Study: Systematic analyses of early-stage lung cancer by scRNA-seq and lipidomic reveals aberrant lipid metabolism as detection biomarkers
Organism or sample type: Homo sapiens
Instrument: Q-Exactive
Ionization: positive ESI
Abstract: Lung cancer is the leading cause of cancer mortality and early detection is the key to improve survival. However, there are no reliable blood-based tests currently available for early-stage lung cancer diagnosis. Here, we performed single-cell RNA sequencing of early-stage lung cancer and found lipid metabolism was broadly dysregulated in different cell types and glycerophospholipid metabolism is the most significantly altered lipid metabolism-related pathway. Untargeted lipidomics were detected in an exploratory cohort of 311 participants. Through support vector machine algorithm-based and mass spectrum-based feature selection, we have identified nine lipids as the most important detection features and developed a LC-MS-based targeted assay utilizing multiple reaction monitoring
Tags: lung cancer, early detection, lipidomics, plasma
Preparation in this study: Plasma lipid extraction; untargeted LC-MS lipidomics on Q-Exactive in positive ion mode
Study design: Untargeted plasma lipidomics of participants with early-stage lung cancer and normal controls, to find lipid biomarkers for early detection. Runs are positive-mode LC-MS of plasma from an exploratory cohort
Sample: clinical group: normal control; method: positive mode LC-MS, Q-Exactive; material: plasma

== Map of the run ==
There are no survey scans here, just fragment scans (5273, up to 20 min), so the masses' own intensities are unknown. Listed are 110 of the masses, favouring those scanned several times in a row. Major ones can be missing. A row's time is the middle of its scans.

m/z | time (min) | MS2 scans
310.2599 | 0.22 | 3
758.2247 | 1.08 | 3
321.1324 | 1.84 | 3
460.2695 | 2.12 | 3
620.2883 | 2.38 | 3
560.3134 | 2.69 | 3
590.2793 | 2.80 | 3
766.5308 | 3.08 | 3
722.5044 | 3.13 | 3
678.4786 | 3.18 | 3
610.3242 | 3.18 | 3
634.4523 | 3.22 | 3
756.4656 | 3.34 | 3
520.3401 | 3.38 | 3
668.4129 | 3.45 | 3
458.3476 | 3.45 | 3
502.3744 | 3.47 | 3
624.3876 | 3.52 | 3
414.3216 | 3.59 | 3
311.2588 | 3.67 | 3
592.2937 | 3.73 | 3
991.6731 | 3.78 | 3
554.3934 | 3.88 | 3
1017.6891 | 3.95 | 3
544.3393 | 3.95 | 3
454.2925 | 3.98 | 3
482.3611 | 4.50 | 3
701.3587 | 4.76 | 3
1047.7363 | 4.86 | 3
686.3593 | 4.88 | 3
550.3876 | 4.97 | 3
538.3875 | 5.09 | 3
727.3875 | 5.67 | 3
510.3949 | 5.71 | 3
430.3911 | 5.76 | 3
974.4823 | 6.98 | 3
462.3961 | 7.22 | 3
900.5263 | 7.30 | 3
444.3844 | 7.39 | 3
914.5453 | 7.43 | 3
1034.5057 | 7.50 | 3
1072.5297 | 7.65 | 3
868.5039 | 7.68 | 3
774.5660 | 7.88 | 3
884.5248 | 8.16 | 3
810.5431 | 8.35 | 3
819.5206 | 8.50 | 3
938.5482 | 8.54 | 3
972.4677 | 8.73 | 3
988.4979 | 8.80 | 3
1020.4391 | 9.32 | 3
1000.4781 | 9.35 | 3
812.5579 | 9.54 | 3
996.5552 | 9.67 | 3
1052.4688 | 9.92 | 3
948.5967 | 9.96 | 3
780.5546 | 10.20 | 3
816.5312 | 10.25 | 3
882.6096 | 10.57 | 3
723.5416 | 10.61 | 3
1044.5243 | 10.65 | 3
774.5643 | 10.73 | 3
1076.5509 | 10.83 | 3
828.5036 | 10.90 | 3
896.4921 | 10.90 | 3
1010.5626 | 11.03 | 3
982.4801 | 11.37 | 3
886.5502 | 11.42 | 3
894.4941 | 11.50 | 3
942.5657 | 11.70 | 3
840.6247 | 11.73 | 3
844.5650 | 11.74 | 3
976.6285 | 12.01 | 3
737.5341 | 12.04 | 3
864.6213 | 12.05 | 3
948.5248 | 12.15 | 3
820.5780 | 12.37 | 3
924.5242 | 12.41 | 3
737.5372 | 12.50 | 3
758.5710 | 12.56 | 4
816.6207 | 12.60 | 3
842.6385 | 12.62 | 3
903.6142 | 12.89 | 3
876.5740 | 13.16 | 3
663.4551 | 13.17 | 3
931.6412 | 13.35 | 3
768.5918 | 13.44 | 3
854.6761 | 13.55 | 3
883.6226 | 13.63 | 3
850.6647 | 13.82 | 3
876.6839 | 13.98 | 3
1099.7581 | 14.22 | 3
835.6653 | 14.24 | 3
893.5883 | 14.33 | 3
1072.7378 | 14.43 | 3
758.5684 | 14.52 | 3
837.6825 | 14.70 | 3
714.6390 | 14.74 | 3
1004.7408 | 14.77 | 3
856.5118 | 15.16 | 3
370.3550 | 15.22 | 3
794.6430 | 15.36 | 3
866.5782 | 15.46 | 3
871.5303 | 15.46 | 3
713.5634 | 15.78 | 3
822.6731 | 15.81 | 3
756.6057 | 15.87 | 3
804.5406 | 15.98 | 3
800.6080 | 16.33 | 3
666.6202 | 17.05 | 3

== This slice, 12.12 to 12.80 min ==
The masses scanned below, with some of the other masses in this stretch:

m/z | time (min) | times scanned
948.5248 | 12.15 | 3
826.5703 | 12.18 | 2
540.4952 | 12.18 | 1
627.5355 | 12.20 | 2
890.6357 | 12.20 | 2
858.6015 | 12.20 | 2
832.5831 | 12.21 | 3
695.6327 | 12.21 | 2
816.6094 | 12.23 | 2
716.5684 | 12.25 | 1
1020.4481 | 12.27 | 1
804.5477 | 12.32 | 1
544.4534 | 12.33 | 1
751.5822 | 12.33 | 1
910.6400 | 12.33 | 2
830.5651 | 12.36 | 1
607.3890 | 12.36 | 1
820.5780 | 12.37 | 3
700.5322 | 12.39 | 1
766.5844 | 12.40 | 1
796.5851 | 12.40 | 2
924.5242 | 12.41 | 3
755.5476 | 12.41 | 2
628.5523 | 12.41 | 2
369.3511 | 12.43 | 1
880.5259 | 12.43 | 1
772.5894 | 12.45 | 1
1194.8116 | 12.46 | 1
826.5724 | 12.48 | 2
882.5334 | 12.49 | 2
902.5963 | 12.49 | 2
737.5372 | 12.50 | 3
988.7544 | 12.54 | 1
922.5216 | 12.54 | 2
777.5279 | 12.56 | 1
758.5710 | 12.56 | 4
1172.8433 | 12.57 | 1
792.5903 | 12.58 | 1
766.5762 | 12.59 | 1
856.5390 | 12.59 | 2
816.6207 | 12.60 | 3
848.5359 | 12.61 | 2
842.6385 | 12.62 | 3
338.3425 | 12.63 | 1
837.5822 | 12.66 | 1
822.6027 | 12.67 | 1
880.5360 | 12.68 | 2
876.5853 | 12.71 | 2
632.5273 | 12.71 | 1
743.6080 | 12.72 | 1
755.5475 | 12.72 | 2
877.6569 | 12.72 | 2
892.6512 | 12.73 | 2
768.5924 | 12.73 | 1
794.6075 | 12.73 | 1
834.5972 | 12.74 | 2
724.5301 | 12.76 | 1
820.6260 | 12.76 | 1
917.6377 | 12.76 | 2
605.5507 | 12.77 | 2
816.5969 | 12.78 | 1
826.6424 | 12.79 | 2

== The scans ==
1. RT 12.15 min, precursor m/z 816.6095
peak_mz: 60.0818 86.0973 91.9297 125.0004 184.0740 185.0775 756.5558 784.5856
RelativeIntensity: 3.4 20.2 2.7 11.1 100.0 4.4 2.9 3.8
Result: Tentative composition C45H87NO9P+.
Annotated peaks:
86.0973 C5H12N+
125.0004 C2H6O4P+

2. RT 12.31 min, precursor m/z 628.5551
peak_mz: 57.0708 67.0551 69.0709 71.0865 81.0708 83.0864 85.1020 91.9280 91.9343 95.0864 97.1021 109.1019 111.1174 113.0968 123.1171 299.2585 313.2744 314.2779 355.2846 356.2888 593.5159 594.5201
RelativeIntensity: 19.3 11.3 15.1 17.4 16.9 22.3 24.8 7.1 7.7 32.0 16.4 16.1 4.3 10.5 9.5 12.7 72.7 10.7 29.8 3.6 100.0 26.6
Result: Tentative composition C37H74NO6+.
Annotated peaks:
57.0708 C4H9+
67.0551 C5H7+
69.0709 C5H9+
71.0865 C5H11+
81.0708 C6H9+
83.0864 C6H11+
85.1020 C6H13+
95.0864 C7H11+
97.1021 C7H13+
109.1019 C8H13+
111.1174 C8H15+
113.0968 C7H13O+
123.1171 C9H15+
299.2585 C18H35O3+
313.2744 C19H37O3+
355.2846 C21H39O4+
593.5159 C37H69O5+ (H2O + NH3 lost)

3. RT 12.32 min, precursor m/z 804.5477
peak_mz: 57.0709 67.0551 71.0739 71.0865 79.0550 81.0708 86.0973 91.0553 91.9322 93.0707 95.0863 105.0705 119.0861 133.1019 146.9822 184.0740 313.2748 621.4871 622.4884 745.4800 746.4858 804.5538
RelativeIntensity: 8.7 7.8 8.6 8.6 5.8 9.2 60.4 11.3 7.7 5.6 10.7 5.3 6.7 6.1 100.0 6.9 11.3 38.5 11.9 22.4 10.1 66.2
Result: Composition C44H80NNaO8P+; not identified further. (p = 1.00).
Annotated peaks:
57.0709 C4H9+
67.0551 C5H7+
71.0865 C5H11+
79.0550 C6H7+
81.0708 C6H9+
86.0973 C5H12N+
91.0553 C7H7+
93.0707 C7H9+
95.0863 C7H11+
105.0705 C8H9+
119.0861 C9H11+
133.1019 C10H13+
146.9822 C2H5NaO4P+
313.2748 C19H37O3+
745.4800 C41H71NaO8P+ (C3H9N lost)
804.5538 C44H80NNaO8P+ precursor

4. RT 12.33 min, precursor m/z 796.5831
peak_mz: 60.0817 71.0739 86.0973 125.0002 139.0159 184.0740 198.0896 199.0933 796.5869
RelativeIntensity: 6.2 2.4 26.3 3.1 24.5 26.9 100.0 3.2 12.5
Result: C45H83NO8P+; most likely C45H82NO8P as [M+H]+. No structure assigned. (p = 0.98).
Possible structures for C45H83NO8P [M]+ (probability):
0.06 CCCCCC=CCC=CCC=CCC=CCCCC(=O)OC(COC(=O)CCCCCCCCCCCCCCC)COP(=O)(OC)OCC[N+](C)(C)C (in silico)
0.06 CCCCCC=CCC=CCCCCCCCC(=O)OCC(COP(=O)(OC)OCC[N+](C)(C)C)OC(=O)CCCCCCCC=CCC=CCCCCC (in silico)
0.88 something else
Annotated peaks:
60.0817 C3H10N+
86.0973 C5H12N+
139.0159 C3H8O4P+
198.0896 C6H17NO4P+
796.5869 C45H83NO8P+ precursor

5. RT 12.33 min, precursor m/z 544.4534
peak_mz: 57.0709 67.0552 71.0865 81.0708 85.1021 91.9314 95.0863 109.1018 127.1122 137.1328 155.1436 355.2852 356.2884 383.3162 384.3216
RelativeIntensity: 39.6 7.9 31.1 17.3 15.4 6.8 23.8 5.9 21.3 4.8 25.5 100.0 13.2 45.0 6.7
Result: C31H62NO6+; most likely C31H58O6 as [M+NH4]+. No structure assigned. (p = 1.00).
Annotated peaks:
57.0709 C4H9+
67.0552 C5H7+
71.0865 C5H11+
81.0708 C6H9+
85.1021 C6H13+
95.0863 C7H11+
109.1018 C8H13+
127.1122 C8H15O+
137.1328 C10H17+
155.1436 C10H19O+
355.2852 C21H39O4+
383.3162 C23H43O4+

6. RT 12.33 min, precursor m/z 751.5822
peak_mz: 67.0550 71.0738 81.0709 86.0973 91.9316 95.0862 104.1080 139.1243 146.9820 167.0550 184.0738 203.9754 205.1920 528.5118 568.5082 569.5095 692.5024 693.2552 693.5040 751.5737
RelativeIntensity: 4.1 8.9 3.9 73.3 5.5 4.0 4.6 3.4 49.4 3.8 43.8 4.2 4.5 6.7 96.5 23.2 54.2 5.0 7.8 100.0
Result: C41H81N2NaO6P+; most likely C41H81N2O6P as [M+Na]+. No structure assigned. (p = 0.98).
Annotated peaks:
67.0550 C5H7+
86.0973 C5H12N+
95.0862 C7H11+
104.1080 C5H14NO+
205.1920 C10H25N2O2+
528.5118 C34H67NNaO+
692.5024 C38H72NNaO6P+ (C3H9N lost)
751.5737 C41H81N2NaO6P+ precursor

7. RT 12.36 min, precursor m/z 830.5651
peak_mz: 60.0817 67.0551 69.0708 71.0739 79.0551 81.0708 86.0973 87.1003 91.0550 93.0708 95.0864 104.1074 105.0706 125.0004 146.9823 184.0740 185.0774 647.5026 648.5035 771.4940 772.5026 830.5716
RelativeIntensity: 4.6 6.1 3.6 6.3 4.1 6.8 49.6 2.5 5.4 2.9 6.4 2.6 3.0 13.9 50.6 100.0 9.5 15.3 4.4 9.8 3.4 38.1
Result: Composition C46H82NNaO8P+; not identified further. (p = 0.92).
Annotated peaks:
60.0817 C3H10N+
67.0551 C5H7+
79.0551 C6H7+
81.0708 C6H9+
86.0973 C5H12N+
91.0550 C7H7+
95.0864 C7H11+
146.9823 C2H5NaO4P+
771.4940 C43H73NaO8P+ (C3H9N lost)
830.5716 C46H82NNaO8P+ precursor

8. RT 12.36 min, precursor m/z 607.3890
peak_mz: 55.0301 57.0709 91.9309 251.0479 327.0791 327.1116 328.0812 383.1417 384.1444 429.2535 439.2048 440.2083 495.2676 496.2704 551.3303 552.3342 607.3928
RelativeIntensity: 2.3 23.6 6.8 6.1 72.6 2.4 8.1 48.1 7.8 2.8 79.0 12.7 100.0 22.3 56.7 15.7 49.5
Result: C38H56O4P+; most likely C38H55O4P as [M+H]+. No structure assigned. (p = 0.95).
Possible structures for C38H55O4P [M+H]+ (probability):
0.15 CC(C)(C)c1ccc(OP(=O)(Oc2ccc(C(C)(C)C)cc2C(C)(C)C)Oc2ccc(C(C)(C)C)cc2C(C)(C)C)cc1 (in silico)
0.14 (2-tert-butylphenyl) bis(2,4-ditert-butylphenyl) phosphate, CC(C)(C)c1ccc(OP(=O)(Oc2ccccc2C(C)(C)C)Oc2ccc(C(C)(C)C)cc2C(C)(C)C)c(C(C)(C)C)c1
0.71 something else
Annotated peaks:
57.0709 C4H9+
251.0479 C12H12O4P+
327.0791 C18H16O4P+
383.1417 C22H24O4P+
439.2048 C26H32O4P+
495.2676 C30H40O4P+
551.3303 C34H48O4P+ (C4H8 lost)
607.3928 C38H56O4P+ precursor

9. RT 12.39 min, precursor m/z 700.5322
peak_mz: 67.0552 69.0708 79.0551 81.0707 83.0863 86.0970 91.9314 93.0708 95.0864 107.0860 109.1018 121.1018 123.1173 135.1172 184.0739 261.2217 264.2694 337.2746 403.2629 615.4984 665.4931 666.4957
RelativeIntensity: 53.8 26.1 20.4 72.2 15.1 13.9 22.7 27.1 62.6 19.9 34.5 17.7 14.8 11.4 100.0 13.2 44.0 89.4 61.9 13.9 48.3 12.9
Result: Composition C39H75NO7P+; not identified further. (p = 0.92).
Annotated peaks:
67.0552 C5H7+
69.0708 C5H9+
79.0551 C6H7+
81.0707 C6H9+
83.0863 C6H11+
86.0970 C5H12N+
93.0708 C7H9+
95.0864 C7H11+
107.0860 C8H11+
109.1018 C8H13+
121.1018 C9H13+
123.1173 C9H15+
135.1172 C10H15+
261.2217 C18H29O+
264.2694 C18H34N+
337.2746 C21H37O3+
403.2629 C21H40O5P+
665.4931 C39H70O6P+ (H2O + NH3 lost)

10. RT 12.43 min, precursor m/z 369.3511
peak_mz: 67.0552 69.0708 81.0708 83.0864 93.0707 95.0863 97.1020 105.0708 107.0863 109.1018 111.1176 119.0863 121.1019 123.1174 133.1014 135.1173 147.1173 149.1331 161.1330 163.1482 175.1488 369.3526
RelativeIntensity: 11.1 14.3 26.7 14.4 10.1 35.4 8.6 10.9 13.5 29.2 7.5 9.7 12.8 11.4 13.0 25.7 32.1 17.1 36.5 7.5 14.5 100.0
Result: Composition C27H45+; not identified further. (p = 1.00).
Annotated peaks:
67.0552 C5H7+
69.0708 C5H9+
81.0708 C6H9+
83.0864 C6H11+
93.0707 C7H9+
95.0863 C7H11+
97.1020 C7H13+
105.0708 C8H9+
107.0863 C8H11+
109.1018 C8H13+
111.1176 C8H15+
119.0863 C9H11+
121.1019 C9H13+
123.1174 C9H15+
133.1014 C10H13+
135.1173 C10H15+
147.1173 C11H15+
149.1331 C11H17+
161.1330 C12H17+
163.1482 C12H19+
175.1488 C13H19+
369.3526 C27H45+ precursor

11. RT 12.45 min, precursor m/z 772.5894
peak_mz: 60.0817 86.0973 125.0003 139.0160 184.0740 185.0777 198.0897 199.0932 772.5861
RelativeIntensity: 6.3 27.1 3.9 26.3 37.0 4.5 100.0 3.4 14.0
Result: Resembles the [M+H]+ spectrum of PC 34:2 (m/z 758.5694); the precursor differs by +CH2. So [M+H]+ of C43H82NO8P. Likely change: one more CH2 (methylated form or homolog). The formula is firmer than the structure.
Annotated peaks:
86.0973 C5H12N+
125.0003 C2H6O4P+
139.0160 C3H8O4P+
198.0897 C6H17NO4P+
772.5861 C43H83NO8P+ precursor

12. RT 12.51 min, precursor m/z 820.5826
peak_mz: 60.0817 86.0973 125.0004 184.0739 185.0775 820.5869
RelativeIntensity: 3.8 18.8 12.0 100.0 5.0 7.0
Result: Composition C47H83NO8P+; not identified further. (p = 0.99).
Annotated peaks:
86.0973 C5H12N+
125.0004 C2H6O4P+
820.5869 C47H83NO8P+ precursor

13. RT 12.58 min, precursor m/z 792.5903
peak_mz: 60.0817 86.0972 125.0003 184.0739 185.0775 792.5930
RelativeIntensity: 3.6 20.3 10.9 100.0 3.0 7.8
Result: Lipid: PC O-38:6 (C46H82NO7P, [M+H]+). Only the total of carbons and double bonds is known.
Annotated peaks:
86.0972 C5H12N+
125.0003 C2H6O4P+
792.5930 C46H83NO7P+ precursor

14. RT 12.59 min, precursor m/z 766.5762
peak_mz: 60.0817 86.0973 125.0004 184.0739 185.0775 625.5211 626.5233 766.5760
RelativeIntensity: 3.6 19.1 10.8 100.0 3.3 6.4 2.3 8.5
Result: Lipid: PC O-36:5 (C44H80NO7P, [M+H]+). Only the total of carbons and double bonds is known.
Annotated peaks:
86.0973 C5H12N+
125.0004 C2H6O4P+
766.5760 C44H81NO7P+ precursor

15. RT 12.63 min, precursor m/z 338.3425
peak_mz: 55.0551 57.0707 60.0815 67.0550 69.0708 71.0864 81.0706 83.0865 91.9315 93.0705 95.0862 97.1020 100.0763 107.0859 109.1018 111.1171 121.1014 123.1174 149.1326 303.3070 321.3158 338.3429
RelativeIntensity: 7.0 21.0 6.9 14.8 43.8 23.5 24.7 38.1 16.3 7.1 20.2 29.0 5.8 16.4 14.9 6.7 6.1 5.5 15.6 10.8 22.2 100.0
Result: Tentative: FA 22:1 amide (C22H43NO, [M+H]+).
Annotated peaks:
55.0551 C4H7+
57.0707 C4H9+
67.0550 C5H7+
69.0708 C5H9+
71.0864 C5H11+
81.0706 C6H9+
83.0865 C6H11+
93.0705 C7H9+
95.0862 C7H11+
97.1020 C7H13+
100.0763 C5H10NO+
107.0859 C8H11+
109.1018 C8H13+
111.1171 C8H15+
121.1014 C9H13+
123.1174 C9H15+
149.1326 C11H17+
303.3070 C22H39+ (H2O + NH3 lost)
321.3158 C22H41O+ (NH3 lost)
338.3429 C22H44NO+ precursor

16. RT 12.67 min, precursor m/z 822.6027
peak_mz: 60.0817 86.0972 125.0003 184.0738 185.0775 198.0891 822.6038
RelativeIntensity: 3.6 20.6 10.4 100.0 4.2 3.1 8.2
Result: Composition C47H85NO8P+; not identified further. (p = 0.99). Class: Glycerophospholipids.
Annotated peaks:
86.0972 C5H12N+
125.0003 C2H6O4P+
822.6038 C47H85NO8P+ precursor

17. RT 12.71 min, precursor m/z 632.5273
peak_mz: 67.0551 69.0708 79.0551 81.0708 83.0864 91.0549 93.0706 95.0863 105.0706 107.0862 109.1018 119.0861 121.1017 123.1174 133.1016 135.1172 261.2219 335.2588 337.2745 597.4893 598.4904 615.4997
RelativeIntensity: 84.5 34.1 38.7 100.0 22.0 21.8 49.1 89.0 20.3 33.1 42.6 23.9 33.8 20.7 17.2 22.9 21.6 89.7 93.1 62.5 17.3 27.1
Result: Level 3: DG 18:2_18:3 | C39H66O5 | [M+NH4]+.
Annotated peaks:
67.0551 C5H7+
69.0708 C5H9+
79.0551 C6H7+
81.0708 C6H9+
83.0864 C6H11+
91.0549 C7H7+
93.0706 C7H9+
95.0863 C7H11+
105.0706 C8H9+
107.0862 C8H11+
109.1018 C8H13+
119.0861 C9H11+
121.1017 C9H13+
123.1174 C9H15+
133.1016 C10H13+
135.1172 C10H15+
261.2219 C18H29O+
335.2588 C21H35O3+
337.2745 C21H37O3+
597.4893 C39H65O4+ (H2O + NH3 lost)
615.4997 C39H67O5+ (NH3 lost)

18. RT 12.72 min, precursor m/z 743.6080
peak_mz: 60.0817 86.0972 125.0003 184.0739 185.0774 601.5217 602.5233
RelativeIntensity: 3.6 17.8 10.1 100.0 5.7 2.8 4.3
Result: [M+H]+ of SM 37:2;O2, C42H83N2O6P (rule-based lipid annotation). Only the total of carbons and double bonds is known.
Annotated peaks:
86.0972 C5H12N+

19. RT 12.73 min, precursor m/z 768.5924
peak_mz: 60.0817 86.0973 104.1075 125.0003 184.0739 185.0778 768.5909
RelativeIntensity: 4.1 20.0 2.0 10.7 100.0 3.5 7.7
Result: ether phosphatidylcholine; PC O-36:4; C44H82NO7P; [M+H]+.
Annotated peaks:
60.0817 C3H10N+
86.0973 C5H12N+
125.0003 C2H6O4P+
768.5909 C44H83NO7P+ precursor

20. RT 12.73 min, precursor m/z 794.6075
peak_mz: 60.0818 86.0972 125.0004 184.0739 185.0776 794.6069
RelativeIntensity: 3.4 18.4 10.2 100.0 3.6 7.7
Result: Level 3: PC O-38:5 | C46H84NO7P | [M+H]+.
Annotated peaks:
86.0972 C5H12N+
125.0004 C2H6O4P+
794.6069 C46H85NO7P+ precursor

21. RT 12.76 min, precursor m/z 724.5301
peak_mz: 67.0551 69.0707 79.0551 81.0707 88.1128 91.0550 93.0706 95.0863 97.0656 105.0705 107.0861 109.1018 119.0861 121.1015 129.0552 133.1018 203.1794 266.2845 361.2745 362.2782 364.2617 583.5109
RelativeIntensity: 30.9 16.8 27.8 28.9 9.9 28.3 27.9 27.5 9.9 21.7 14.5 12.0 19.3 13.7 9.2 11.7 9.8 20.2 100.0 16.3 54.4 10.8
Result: Lipid PE O-36:5 (C41H74NO7P, [M+H]+); chains and positions are not fixed. (p = 0.98).
Annotated peaks:
67.0551 C5H7+
69.0707 C5H9+
79.0551 C6H7+
81.0707 C6H9+
88.1128 C5H14N+
91.0550 C7H7+
93.0706 C7H9+
95.0863 C7H11+
97.0656 C6H9O+
105.0705 C8H9+
107.0861 C8H11+
109.1018 C8H13+
119.0861 C9H11+
121.1015 C9H13+
129.0552 C6H9O3+
133.1018 C10H13+
203.1794 C15H23+
266.2845 C18H36N+
361.2745 C23H37O3+
364.2617 C18H39NO4P+
583.5109 C39H67O3+

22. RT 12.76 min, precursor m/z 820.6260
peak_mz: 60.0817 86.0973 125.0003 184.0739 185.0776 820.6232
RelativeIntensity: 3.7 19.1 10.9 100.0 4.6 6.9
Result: Lipid: PC O-40:6 (C48H86NO7P, [M+H]+).
Annotated peaks:
86.0973 C5H12N+
125.0003 C2H6O4P+
820.6232 C48H87NO7P+ precursor

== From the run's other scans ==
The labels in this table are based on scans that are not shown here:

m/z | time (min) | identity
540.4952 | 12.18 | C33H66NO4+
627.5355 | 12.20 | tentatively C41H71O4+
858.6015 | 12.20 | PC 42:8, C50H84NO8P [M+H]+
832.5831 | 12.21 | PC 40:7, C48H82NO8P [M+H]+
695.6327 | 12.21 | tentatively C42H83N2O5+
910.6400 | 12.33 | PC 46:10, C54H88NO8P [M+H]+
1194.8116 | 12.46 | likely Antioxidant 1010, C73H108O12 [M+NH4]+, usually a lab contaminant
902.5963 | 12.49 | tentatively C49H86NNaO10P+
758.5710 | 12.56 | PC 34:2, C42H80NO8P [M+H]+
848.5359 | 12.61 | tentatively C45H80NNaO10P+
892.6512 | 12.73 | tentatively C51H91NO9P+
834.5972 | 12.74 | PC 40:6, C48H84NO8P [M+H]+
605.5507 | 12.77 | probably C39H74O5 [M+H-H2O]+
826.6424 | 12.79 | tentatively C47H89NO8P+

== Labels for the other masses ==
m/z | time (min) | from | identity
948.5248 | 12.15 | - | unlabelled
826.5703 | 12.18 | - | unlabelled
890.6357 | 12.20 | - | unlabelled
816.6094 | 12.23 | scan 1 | tentatively C45H87NO9P+
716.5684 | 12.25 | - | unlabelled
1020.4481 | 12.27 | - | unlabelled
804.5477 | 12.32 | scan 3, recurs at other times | C44H80NNaO8P+ (perhaps background, or a peak's tail)
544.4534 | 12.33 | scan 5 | probably C31H58O6 [M+NH4]+
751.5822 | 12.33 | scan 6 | probably C41H81N2O6P [M+Na]+
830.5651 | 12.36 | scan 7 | C46H82NNaO8P+
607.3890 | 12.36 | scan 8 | probably C38H55O4P [M+H]+
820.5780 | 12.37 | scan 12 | C47H83NO8P+
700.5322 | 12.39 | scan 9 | C39H75NO7P+
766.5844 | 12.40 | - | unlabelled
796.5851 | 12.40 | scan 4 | probably C45H82NO8P [M+H]+
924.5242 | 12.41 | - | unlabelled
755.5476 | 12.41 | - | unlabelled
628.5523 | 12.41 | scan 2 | tentatively C37H74NO6+
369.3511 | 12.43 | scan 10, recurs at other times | C27H45+ (perhaps background, or a peak's tail)
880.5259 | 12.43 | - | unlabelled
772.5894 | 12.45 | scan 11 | probably C43H82NO8P [M+H]+
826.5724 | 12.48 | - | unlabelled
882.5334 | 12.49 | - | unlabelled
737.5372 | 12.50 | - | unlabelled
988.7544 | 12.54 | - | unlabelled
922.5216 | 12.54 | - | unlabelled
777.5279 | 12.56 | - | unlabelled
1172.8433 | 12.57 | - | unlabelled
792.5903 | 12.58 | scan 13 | PC O-38:6, C46H82NO7P [M+H]+
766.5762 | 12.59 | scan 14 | PC O-36:5, C44H80NO7P [M+H]+
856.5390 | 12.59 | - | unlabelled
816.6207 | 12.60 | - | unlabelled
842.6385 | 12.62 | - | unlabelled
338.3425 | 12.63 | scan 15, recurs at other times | tentatively FA 22:1 amide or an isomer, C22H43NO [M+H]+, usually a lab contaminant (perhaps background, or a peak's tail)
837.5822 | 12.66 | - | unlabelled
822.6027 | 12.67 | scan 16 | C47H85NO8P+
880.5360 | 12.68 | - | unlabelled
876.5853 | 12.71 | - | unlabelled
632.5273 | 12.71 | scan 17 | DG 18:2_18:3, C39H66O5 [M+NH4]+
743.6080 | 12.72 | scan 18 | SM 37:2;O2, C42H83N2O6P [M+H]+
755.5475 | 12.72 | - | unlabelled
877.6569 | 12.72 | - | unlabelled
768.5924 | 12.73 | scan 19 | PC O-36:4, C44H82NO7P [M+H]+
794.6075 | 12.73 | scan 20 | PC O-38:5, C46H84NO7P [M+H]+
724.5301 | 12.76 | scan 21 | PE O-36:5, C41H74NO7P [M+H]+
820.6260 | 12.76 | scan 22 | PC O-40:6, C48H86NO7P [M+H]+
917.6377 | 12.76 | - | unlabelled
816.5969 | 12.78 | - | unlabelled